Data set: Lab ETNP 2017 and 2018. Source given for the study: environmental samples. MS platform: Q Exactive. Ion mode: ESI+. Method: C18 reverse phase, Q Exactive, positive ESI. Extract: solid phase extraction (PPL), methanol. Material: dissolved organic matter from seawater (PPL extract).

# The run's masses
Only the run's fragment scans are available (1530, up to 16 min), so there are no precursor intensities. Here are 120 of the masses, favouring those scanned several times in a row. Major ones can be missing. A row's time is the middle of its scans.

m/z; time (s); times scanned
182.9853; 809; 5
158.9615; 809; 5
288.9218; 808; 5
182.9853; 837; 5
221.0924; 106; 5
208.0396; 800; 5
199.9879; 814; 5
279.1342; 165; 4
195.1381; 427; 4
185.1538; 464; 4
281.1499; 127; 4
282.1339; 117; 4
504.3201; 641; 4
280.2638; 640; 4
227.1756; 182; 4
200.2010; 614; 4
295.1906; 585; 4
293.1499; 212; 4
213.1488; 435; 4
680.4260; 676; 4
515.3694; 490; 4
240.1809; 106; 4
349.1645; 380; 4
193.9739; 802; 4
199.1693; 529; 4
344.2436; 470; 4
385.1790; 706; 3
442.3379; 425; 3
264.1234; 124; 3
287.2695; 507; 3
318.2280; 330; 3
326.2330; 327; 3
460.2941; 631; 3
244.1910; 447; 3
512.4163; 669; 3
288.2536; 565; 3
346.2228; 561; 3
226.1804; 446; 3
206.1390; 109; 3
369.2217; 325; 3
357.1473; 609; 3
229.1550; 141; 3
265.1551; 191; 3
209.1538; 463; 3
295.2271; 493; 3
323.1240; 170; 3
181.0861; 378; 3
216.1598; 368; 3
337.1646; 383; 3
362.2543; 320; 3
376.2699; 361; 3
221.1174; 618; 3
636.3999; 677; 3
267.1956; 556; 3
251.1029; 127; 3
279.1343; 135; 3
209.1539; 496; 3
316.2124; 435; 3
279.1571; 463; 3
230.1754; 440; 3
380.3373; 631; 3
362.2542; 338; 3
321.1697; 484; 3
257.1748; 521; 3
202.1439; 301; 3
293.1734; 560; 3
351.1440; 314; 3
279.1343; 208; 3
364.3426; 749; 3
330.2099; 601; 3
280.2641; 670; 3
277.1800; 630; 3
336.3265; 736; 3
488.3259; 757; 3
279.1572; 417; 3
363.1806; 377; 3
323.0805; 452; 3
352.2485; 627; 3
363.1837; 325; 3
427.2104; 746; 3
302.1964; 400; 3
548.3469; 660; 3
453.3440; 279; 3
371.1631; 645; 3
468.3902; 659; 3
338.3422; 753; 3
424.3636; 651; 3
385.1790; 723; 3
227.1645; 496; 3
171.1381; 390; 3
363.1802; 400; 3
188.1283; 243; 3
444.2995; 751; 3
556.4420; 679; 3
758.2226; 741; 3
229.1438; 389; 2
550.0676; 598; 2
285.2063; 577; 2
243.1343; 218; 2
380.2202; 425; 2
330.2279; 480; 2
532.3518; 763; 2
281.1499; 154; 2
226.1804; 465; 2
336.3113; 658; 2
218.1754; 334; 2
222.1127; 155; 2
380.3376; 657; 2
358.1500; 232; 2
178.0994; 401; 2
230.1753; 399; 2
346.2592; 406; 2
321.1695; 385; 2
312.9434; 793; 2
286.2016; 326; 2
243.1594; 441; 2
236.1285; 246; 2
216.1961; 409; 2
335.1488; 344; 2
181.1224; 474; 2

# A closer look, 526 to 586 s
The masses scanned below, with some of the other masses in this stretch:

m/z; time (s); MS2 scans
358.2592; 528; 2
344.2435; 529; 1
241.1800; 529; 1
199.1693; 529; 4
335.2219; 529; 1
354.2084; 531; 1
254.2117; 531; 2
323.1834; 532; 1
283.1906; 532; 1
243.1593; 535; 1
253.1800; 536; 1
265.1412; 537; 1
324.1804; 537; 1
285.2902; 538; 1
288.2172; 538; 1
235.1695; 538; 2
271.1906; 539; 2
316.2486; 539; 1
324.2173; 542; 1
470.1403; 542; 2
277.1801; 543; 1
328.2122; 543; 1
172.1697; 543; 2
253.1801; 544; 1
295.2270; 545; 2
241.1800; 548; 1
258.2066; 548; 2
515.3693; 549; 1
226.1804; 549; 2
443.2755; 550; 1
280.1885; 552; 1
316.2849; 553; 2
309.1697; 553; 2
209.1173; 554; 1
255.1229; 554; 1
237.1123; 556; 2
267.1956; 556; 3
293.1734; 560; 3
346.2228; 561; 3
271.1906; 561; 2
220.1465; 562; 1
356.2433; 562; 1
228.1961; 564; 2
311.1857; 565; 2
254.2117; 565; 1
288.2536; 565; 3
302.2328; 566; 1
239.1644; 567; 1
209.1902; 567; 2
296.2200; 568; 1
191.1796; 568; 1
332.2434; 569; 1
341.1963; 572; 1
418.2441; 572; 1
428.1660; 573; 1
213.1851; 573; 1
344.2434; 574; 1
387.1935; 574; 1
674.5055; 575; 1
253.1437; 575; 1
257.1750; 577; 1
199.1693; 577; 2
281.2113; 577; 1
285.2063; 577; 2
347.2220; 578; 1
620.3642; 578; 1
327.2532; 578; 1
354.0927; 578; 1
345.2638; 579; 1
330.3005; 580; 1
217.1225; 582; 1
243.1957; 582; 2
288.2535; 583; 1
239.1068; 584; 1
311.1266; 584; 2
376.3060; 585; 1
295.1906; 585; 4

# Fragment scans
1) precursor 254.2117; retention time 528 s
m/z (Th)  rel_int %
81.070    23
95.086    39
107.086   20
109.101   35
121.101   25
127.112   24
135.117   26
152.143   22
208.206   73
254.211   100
Ion formula C15H28NO2+; adduct and structure open.
Peak assignments:
254.211: C15H28NO2+ (precursor)
208.206: C14H26N+
152.143: C10H18N+
135.117: C10H15+
127.112: C8H15O+
109.101: C8H13+
107.086: C8H11+
95.086: C7H11+
81.070: C6H9+

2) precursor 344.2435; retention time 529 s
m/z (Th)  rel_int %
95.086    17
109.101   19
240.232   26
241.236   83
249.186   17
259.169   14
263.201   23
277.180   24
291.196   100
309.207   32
Ion formula C18H34NO5+; adduct and structure open. This scan alone may not settle the call.
Peak assignments:
309.207: C18H29O4+
291.196: C18H27O3+
277.180: C17H25O3+
263.201: C17H27O2+
259.169: C17H23O2+
249.186: C16H25O2+
240.232: C15H30NO+
109.101: C8H13+
95.086: C7H11+

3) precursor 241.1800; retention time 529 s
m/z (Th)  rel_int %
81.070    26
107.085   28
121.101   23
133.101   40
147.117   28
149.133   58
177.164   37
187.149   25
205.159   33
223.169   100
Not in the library, but it fragments like FA 18:2;O offset by -56.0626 = -C4H8. Ion C14H25O3+, neutral C14H24O3. The link is tentative.
Peak assignments:
223.169: C14H23O2+
205.159: C14H21O+
187.149: C14H19+
177.164: C13H21+
149.133: C11H17+
147.117: C11H15+
107.085: C8H11+
81.070: C6H9+

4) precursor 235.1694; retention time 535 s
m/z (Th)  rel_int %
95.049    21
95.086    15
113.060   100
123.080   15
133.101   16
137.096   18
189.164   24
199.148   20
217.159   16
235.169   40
Ion formula C15H23O2+; adduct and structure open.
Peak assignments:
235.169: C15H23O2+ (precursor)
217.159: C15H21O+
199.148: C15H19+
189.164: C14H21+
137.096: C9H13O+
133.101: C10H13+
123.080: C8H11O+
113.060: C6H9O2+
95.086: C7H11+
95.049: C6H7O+

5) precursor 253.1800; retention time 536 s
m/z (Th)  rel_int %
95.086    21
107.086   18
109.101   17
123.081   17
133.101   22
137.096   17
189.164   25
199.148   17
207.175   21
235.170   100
Ion formula C15H25O3+; adduct and structure open.
Peak assignments:
235.170: C15H23O2+
207.175: C14H23O+
199.148: C15H19+
189.164: C14H21+
137.096: C9H13O+
133.101: C10H13+
123.081: C8H11O+
109.101: C8H13+
107.086: C8H11+
95.086: C7H11+

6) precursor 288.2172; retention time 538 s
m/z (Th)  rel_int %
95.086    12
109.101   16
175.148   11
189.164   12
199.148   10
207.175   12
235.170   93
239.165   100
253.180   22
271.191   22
Ion formula C15H30NO4+; adduct and structure open.
Peak assignments:
271.191: C15H27O4+
253.180: C15H25O3+
239.165: C14H23O3+
235.170: C15H23O2+
207.175: C14H23O+
199.148: C15H19+
189.164: C14H21+
175.148: C13H19+
109.101: C8H13+
95.086: C7H11+

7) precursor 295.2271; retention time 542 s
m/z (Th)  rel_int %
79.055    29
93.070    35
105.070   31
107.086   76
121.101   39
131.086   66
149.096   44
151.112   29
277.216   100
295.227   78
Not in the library, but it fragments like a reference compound (CC1=C(CCC(C)CC(=O)O)C2(C)CCCC(C)(C)C2C(=O)C1) offset by -26.0157 = -C2H2. That gives C18H30O3 ([M+H]+). The link is tentative.
Peak assignments:
295.227: C18H31O3+ (precursor)
277.216: C18H29O2+
151.112: C10H15O+
149.096: C10H13O+
131.086: C10H11+
107.086: C8H11+
105.070: C8H9+
93.070: C7H9+
79.055: C6H7+

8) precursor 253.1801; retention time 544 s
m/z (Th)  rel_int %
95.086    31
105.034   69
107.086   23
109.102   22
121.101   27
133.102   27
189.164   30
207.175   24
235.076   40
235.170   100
Likely formula C15H24O3 ([M+H]+, ion C15H25O3+).
Ranked candidates for C15H24O3 [M+H]+:
9-(3,5-dimethylfuran-2-yl)-nonanoic acid, Cc1cc(C)c(CCCCCCCCC(=O)O)o1 8%
3-Methyl-5-propyl-2-furanheptanoic acid, CCCc1cc(C)c(CCCCCCC(=O)O)o1 4%
not listed 88%
Peak assignments:
235.170: C15H23O2+
207.175: C14H23O+
189.164: C14H21+
133.102: C10H13+
109.102: C8H13+
107.086: C8H11+
105.034: C7H5O+
95.086: C7H11+

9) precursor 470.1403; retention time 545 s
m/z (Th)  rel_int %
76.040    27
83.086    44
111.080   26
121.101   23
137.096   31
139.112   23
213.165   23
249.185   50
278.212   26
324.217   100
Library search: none. No confident formula. Low-mass fragments fit 139.112 C9H15O+, 137.096 C9H13O+, 111.080 C7H11O+, 83.086 C6H11+, 76.040 C2H6NO2+.

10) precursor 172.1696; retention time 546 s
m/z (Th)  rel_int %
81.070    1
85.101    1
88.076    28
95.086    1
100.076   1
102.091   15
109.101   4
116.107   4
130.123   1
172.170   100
Likely formula C10H21NO ([M+H]+, ion C10H22NO+).
Ranked candidates for C10H21NO [M+H]+:
Decanamide, CCCCCCCCCC(N)=O 20%
not listed 80%
Peak assignments:
172.170: C10H22NO+ (precursor)
116.107: C6H14NO+
109.101: C8H13+
102.091: C5H12NO+
95.086: C7H11+
88.076: C4H10NO+
81.070: C6H9+

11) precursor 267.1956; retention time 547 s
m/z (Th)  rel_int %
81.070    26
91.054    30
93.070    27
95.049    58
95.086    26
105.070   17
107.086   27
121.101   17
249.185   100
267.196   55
Ion formula C16H27O3+; adduct and structure open.
Peak assignments:
267.196: C16H27O3+ (precursor)
249.185: C16H25O2+
107.086: C8H11+
105.070: C8H9+
95.086: C7H11+
95.049: C6H7O+
93.070: C7H9+
91.054: C7H7+
81.070: C6H9+

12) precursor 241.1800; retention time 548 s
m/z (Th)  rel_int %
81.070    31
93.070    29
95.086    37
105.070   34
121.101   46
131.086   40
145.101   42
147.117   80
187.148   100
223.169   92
A weak lead: FA 14:2;O, C14H24O3, [M+H]+.
Peak assignments:
223.169: C14H23O2+
187.148: C14H19+
147.117: C11H15+
145.101: C11H13+
131.086: C10H11+
105.070: C8H9+
95.086: C7H11+
93.070: C7H9+
81.070: C6H9+

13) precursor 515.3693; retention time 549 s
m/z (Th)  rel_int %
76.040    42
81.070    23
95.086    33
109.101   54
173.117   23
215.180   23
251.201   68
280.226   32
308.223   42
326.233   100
Likely formula C27H47NO7 ([M+NH4]+, ion C27H51N2O7+).
Peak assignments:
326.233: C18H32NO4+
308.223: C18H30NO3+
251.201: C16H27O2+
215.180: C16H23+
173.117: C9H17O3+
109.101: C8H13+
95.086: C7H11+
81.070: C6H9+
76.040: C2H6NO2+

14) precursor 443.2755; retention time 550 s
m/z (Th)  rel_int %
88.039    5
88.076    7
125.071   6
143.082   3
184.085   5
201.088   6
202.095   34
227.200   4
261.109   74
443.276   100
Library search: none. Tentative formulas, best first: C22H39N2O7+ 0.78. Top candidate: [M+H]+ of C22H38N2O7. Under C22H39N2O7+: peaks explained: 261.109 C10H17N2O6+, 227.200 C14H27O2+, 201.088 C8H13N2O4+, 143.082 C6H11N2O2+, 125.071 C6H9N2O+, 88.076 C4H10NO+, 88.039 C3H6NO2+.

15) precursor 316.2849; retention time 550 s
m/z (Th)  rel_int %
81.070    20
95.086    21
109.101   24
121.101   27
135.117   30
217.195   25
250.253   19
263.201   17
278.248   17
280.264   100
Ion formula C18H38NO3+; adduct and structure open.
Peak assignments:
280.264: C18H34NO+
250.253: C17H32N+
217.195: C16H25+
135.117: C10H15+
109.101: C8H13+
95.086: C7H11+
81.070: C6H9+

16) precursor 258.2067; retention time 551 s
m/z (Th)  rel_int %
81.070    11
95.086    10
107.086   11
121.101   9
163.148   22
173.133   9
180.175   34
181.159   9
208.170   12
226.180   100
Comes out with scan 12, and together they fit one molecule, C14H24O3, as [M+H]+ there and [M+NH4]+ here. So this ion is probably C14H28NO3+.
Peak assignments:
226.180: C13H24NO2+
208.170: C13H22NO+
181.159: C12H21O+
180.175: C12H22N+
173.133: C13H17+
163.148: C12H19+
107.086: C8H11+
95.086: C7H11+
81.070: C6H9+

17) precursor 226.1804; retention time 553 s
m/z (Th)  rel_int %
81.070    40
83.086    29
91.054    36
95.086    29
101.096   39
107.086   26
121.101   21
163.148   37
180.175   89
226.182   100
Ion formula C13H24NO2+; adduct and structure open.
Peak assignments:
226.182: C13H24NO2+ (precursor)
180.175: C12H22N+
163.148: C12H19+
107.086: C8H11+
101.096: C6H13O+
95.086: C7H11+
91.054: C7H7+
83.086: C6H11+
81.070: C6H9+

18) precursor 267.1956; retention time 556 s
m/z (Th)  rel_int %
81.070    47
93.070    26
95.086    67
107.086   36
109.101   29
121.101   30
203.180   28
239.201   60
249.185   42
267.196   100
Ion formula C16H27O3+; adduct and structure open.
Peak assignments:
267.196: C16H27O3+ (precursor)
249.185: C16H25O2+
239.201: C15H27O2+
203.180: C15H23+
109.101: C8H13+
107.086: C8H11+
95.086: C7H11+
93.070: C7H9+
81.070: C6H9+

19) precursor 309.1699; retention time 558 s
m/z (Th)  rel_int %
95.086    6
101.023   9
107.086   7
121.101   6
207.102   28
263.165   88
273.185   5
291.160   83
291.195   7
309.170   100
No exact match. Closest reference: a known compound, CC(C(=O)O)=C1CCC2(C)CCC(O)C(C)C2C1=O ([M+H]+ 267.1591), shifted by +42.0106 (+C2H2O). So [M+H]+ of C17H24O5. The scaffold is a hypothesis.
Peak assignments:
309.170: C17H25O5+ (precursor)
291.160: C17H23O4+
263.165: C16H23O3+
107.086: C8H11+
95.086: C7H11+

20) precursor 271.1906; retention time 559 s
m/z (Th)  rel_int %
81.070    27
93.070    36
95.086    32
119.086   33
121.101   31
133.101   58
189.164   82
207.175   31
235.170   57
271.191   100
Ion formula C15H27O4+; adduct and structure open. Likely class: Fatty Acyls.
Peak assignments:
271.191: C15H27O4+ (precursor)
235.170: C15H23O2+
207.175: C14H23O+
189.164: C14H21+
133.101: C10H13+
119.086: C9H11+
95.086: C7H11+
93.070: C7H9+
81.070: C6H9+

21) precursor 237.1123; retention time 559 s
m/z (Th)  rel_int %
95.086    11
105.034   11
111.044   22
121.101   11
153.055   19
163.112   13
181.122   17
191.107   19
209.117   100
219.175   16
Ion formula C13H17O4+; adduct and structure open.
Peak assignments:
209.117: C12H17O3+
191.107: C12H15O2+
181.122: C11H17O2+
163.112: C11H15O+
153.055: C8H9O3+
111.044: C6H7O2+
105.034: C7H5O+
95.086: C7H11+

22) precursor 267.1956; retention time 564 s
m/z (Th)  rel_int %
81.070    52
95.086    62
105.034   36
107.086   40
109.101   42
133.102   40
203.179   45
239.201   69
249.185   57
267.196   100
Ion formula C16H27O3+; adduct and structure open.
Peak assignments:
267.196: C16H27O3+ (precursor)
249.185: C16H25O2+
239.201: C15H27O2+
203.179: C15H23+
133.102: C10H13+
109.101: C8H13+
107.086: C8H11+
105.034: C7H5O+
95.086: C7H11+
81.070: C6H9+

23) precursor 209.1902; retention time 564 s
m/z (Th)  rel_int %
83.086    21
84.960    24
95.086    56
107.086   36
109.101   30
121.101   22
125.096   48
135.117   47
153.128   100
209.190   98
Ion formula C14H25O+; adduct and structure open.
Peak assignments:
209.190: C14H25O+ (precursor)
153.128: C10H17O+
135.117: C10H15+
125.096: C8H13O+
109.101: C8H13+
107.086: C8H11+
95.086: C7H11+
83.086: C6H11+

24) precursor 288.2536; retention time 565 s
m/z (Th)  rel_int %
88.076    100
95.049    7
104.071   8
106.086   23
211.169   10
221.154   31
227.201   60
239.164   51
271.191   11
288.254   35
Likely formula C16H33NO3 ([M+H]+, ion C16H34NO3+).
Peak assignments:
288.254: C16H34NO3+ (precursor)
227.201: C14H27O2+
211.169: C13H23O2+
106.086: C4H12NO2+
104.071: C4H10NO2+
95.049: C6H7O+
88.076: C4H10NO+

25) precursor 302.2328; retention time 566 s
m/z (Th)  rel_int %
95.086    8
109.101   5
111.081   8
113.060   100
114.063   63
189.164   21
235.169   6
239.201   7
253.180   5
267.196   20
Likely formula C16H28O4 ([M+NH4]+, ion C16H32NO4+).
Peak assignments:
267.196: C16H27O3+
253.180: C15H25O3+
239.201: C15H27O2+
235.169: C15H23O2+
189.164: C14H21+
113.060: C6H9O2+
111.081: C7H11O+
109.101: C8H13+
95.086: C7H11+

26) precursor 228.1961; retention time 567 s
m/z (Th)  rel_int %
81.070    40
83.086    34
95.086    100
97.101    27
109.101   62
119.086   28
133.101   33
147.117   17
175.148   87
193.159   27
Ion formula C13H26NO2+; adduct and structure open.
Peak assignments:
193.159: C13H21O+
175.148: C13H19+
147.117: C11H15+
133.101: C10H13+
119.086: C9H11+
109.101: C8H13+
97.101: C7H13+
95.086: C7H11+
83.086: C6H11+
81.070: C6H9+

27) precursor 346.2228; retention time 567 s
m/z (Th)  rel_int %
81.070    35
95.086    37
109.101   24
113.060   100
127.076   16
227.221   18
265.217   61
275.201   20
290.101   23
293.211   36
Ion formula C17H32NO6+; adduct and structure open. This ion alone may not settle the call.
Peak assignments:
127.076: C7H11O2+
113.060: C6H9O2+
109.101: C8H13+
95.086: C7H11+
81.070: C6H9+

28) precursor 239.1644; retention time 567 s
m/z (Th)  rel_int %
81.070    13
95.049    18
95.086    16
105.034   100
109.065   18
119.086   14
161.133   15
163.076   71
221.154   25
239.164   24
Ion formula C14H23O3+; adduct and structure open.
Peak assignments:
239.164: C14H23O3+ (precursor)
221.154: C14H21O2+
161.133: C12H17+
119.086: C9H11+
109.065: C7H9O+
105.034: C7H5O+
95.086: C7H11+
95.049: C6H7O+
81.070: C6H9+

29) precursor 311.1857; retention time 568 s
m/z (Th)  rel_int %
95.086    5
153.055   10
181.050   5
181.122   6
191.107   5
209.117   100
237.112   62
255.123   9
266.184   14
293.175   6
Ion formula probably C17H27O5+.
Peak assignments:
293.175: C17H25O4+
255.123: C13H19O5+
237.112: C13H17O4+
209.117: C12H17O3+
191.107: C12H15O2+
181.122: C11H17O2+
181.050: C9H9O4+
153.055: C8H9O3+
95.086: C7H11+

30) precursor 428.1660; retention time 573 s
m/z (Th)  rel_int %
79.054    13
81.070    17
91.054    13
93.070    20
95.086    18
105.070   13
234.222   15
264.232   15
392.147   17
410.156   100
Ion formula probably C21H31ClNO4S+.
Peak assignments:
410.156: C21H29ClNO3S+
264.232: C17H30NO+
234.222: C16H28N+
105.070: C8H9+
95.086: C7H11+
93.070: C7H9+
91.054: C7H7+
81.070: C6H9+
79.054: C6H7+

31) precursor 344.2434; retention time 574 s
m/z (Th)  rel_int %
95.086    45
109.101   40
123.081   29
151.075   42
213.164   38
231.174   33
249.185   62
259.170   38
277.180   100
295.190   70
Ion formula C18H34NO5+; adduct and structure open.
Peak assignments:
295.190: C17H27O4+
277.180: C17H25O3+
259.170: C17H23O2+
249.185: C16H25O2+
231.174: C16H23O+
213.164: C16H21+
151.075: C9H11O2+
123.081: C8H11O+
109.101: C8H13+
95.086: C7H11+

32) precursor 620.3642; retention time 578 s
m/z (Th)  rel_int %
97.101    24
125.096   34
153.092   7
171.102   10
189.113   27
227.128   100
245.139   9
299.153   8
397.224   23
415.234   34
Ion formula probably C30H54NO12+.
Peak assignments:
415.234: C21H35O8+
397.224: C21H33O7+
245.139: C12H21O5+
227.128: C12H19O4+
189.113: C9H17O4+
171.102: C9H15O3+
153.092: C9H13O2+
125.096: C8H13O+
97.101: C7H13+

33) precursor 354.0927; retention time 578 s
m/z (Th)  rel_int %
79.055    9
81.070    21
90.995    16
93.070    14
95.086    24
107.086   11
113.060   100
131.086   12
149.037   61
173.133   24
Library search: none. Tentative formulas, best first: C17H21ClNO3S+ 0.38. Low-mass fragments fit 131.086 C10H11+, 113.060 C6H9O2+, 107.086 C8H11+, 95.086 C7H11+, 93.070 C7H9+, 81.070 C6H9+, 79.055 C6H7+.

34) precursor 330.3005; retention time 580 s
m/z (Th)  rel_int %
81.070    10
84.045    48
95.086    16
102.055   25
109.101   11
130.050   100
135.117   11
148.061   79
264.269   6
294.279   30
Ion formula probably C19H40NO3+.

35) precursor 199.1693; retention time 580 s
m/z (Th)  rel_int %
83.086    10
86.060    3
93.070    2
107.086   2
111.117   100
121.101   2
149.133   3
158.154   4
Likely formula C12H22O2 ([M+H]+, ion C12H23O2+).
Peak assignments:
111.117: C8H15+
83.086: C6H11+

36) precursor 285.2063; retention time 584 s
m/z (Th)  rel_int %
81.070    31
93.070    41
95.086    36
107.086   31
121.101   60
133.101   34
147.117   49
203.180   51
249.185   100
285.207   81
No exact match. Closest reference: FA 18:2;O3 ([M+H-H2O]+ 311.2217), shifted by -26.0157 (-C2H2). Ion formula C16H29O4+. The link is tentative.
Peak assignments:
285.207: C16H29O4+ (precursor)
249.185: C16H25O2+
203.180: C15H23+
147.117: C11H15+
133.101: C10H13+
107.086: C8H11+
95.086: C7H11+
93.070: C7H9+
81.070: C6H9+

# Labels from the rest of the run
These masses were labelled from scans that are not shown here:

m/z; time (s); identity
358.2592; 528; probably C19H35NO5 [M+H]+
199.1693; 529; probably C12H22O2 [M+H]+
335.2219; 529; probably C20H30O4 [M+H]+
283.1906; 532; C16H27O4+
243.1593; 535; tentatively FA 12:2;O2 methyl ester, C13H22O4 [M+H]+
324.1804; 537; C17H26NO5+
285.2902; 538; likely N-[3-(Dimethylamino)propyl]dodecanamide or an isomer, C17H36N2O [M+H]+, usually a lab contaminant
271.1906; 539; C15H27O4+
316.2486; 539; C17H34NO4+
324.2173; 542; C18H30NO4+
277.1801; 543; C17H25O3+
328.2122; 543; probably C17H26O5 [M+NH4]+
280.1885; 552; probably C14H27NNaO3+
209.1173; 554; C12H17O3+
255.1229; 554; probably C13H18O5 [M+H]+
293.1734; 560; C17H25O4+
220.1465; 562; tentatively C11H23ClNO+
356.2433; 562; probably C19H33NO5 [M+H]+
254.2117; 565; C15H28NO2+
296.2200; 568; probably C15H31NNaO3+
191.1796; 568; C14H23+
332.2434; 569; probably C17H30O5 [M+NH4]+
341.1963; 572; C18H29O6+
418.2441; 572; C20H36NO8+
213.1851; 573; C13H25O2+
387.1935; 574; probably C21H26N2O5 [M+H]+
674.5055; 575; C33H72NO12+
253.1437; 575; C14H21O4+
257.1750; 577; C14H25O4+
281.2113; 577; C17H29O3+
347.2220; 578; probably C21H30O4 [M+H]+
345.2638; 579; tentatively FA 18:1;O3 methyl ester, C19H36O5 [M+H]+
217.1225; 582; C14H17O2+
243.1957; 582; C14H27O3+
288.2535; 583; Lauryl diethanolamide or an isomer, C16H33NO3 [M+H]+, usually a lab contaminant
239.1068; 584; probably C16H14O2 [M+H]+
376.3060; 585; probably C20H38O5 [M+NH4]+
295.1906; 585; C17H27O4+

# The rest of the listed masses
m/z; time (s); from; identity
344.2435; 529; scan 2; probably C18H34NO5+
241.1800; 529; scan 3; C14H25O3+
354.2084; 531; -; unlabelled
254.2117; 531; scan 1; C15H28NO2+
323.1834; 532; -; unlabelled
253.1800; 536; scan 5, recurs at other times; C15H25O3+ (perhaps background, or a peak's tail)
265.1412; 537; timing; probably [M+Na]+ of the molecule that gives 243.1593 (tentatively FA 12:2;O2 methyl ester)
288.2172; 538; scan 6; C15H30NO4+
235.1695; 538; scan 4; C15H23O2+
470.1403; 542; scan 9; unlabelled
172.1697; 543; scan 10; probably C10H21NO [M+H]+
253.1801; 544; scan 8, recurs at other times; probably C15H24O3 [M+H]+ (perhaps background, or a peak's tail)
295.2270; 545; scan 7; probably C18H30O3 [M+H]+
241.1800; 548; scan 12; tentatively FA 14:2;O, C14H24O3 [M+H]+
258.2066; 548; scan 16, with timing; probably [M+NH4]+ of the molecule that gives 241.1800 (tentatively FA 14:2;O)
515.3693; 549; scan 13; probably C27H47NO7 [M+NH4]+
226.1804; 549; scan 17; C13H24NO2+
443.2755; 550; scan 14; unlabelled
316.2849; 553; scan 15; C18H38NO3+
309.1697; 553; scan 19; probably C17H24O5 [M+H]+
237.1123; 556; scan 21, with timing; probably [M+H-H2O]+ of the molecule that gives 255.1229 (C13H18O5)
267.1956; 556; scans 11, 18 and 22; C16H27O3+
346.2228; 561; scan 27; probably C17H32NO6+
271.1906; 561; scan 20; C15H27O4+
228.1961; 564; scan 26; C13H26NO2+
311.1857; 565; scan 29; tentatively C17H27O5+
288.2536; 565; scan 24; probably C16H33NO3 [M+H]+
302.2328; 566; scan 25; probably C16H28O4 [M+NH4]+
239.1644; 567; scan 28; C14H23O3+
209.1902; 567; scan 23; C14H25O+
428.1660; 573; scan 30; tentatively C21H31ClNO4S+
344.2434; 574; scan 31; C18H34NO5+
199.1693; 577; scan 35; probably C12H22O2 [M+H]+
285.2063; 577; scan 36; C16H29O4+
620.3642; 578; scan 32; tentatively C30H54NO12+
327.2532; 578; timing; probably [M+H-H2O]+ of the molecule that gives 345.2638 (tentatively FA 18:1;O3 methyl ester)
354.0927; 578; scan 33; unlabelled
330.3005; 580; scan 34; tentatively C19H40NO3+
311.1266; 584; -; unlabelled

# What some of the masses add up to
- At 535 s, 2 masses probably come from one molecule, tentatively FA 12:2;O2 methyl ester (C13H22O4): 243.1593 [M+H]+ and 265.1412 [M+Na]+.
- At 548 s, 2 masses probably come from one molecule, tentatively FA 14:2;O (C14H24O3): 241.1800 [M+H]+ and 258.2066 [M+NH4]+.
- At 554 s, 2 masses probably come from one molecule, C13H18O5: 255.1229 [M+H]+ and 237.1123 [M+H-H2O]+.
- At 579 s, 2 masses probably come from one molecule, tentatively FA 18:1;O3 methyl ester (C19H36O5): 345.2638 [M+H]+ and 327.2532 [M+H-H2O]+.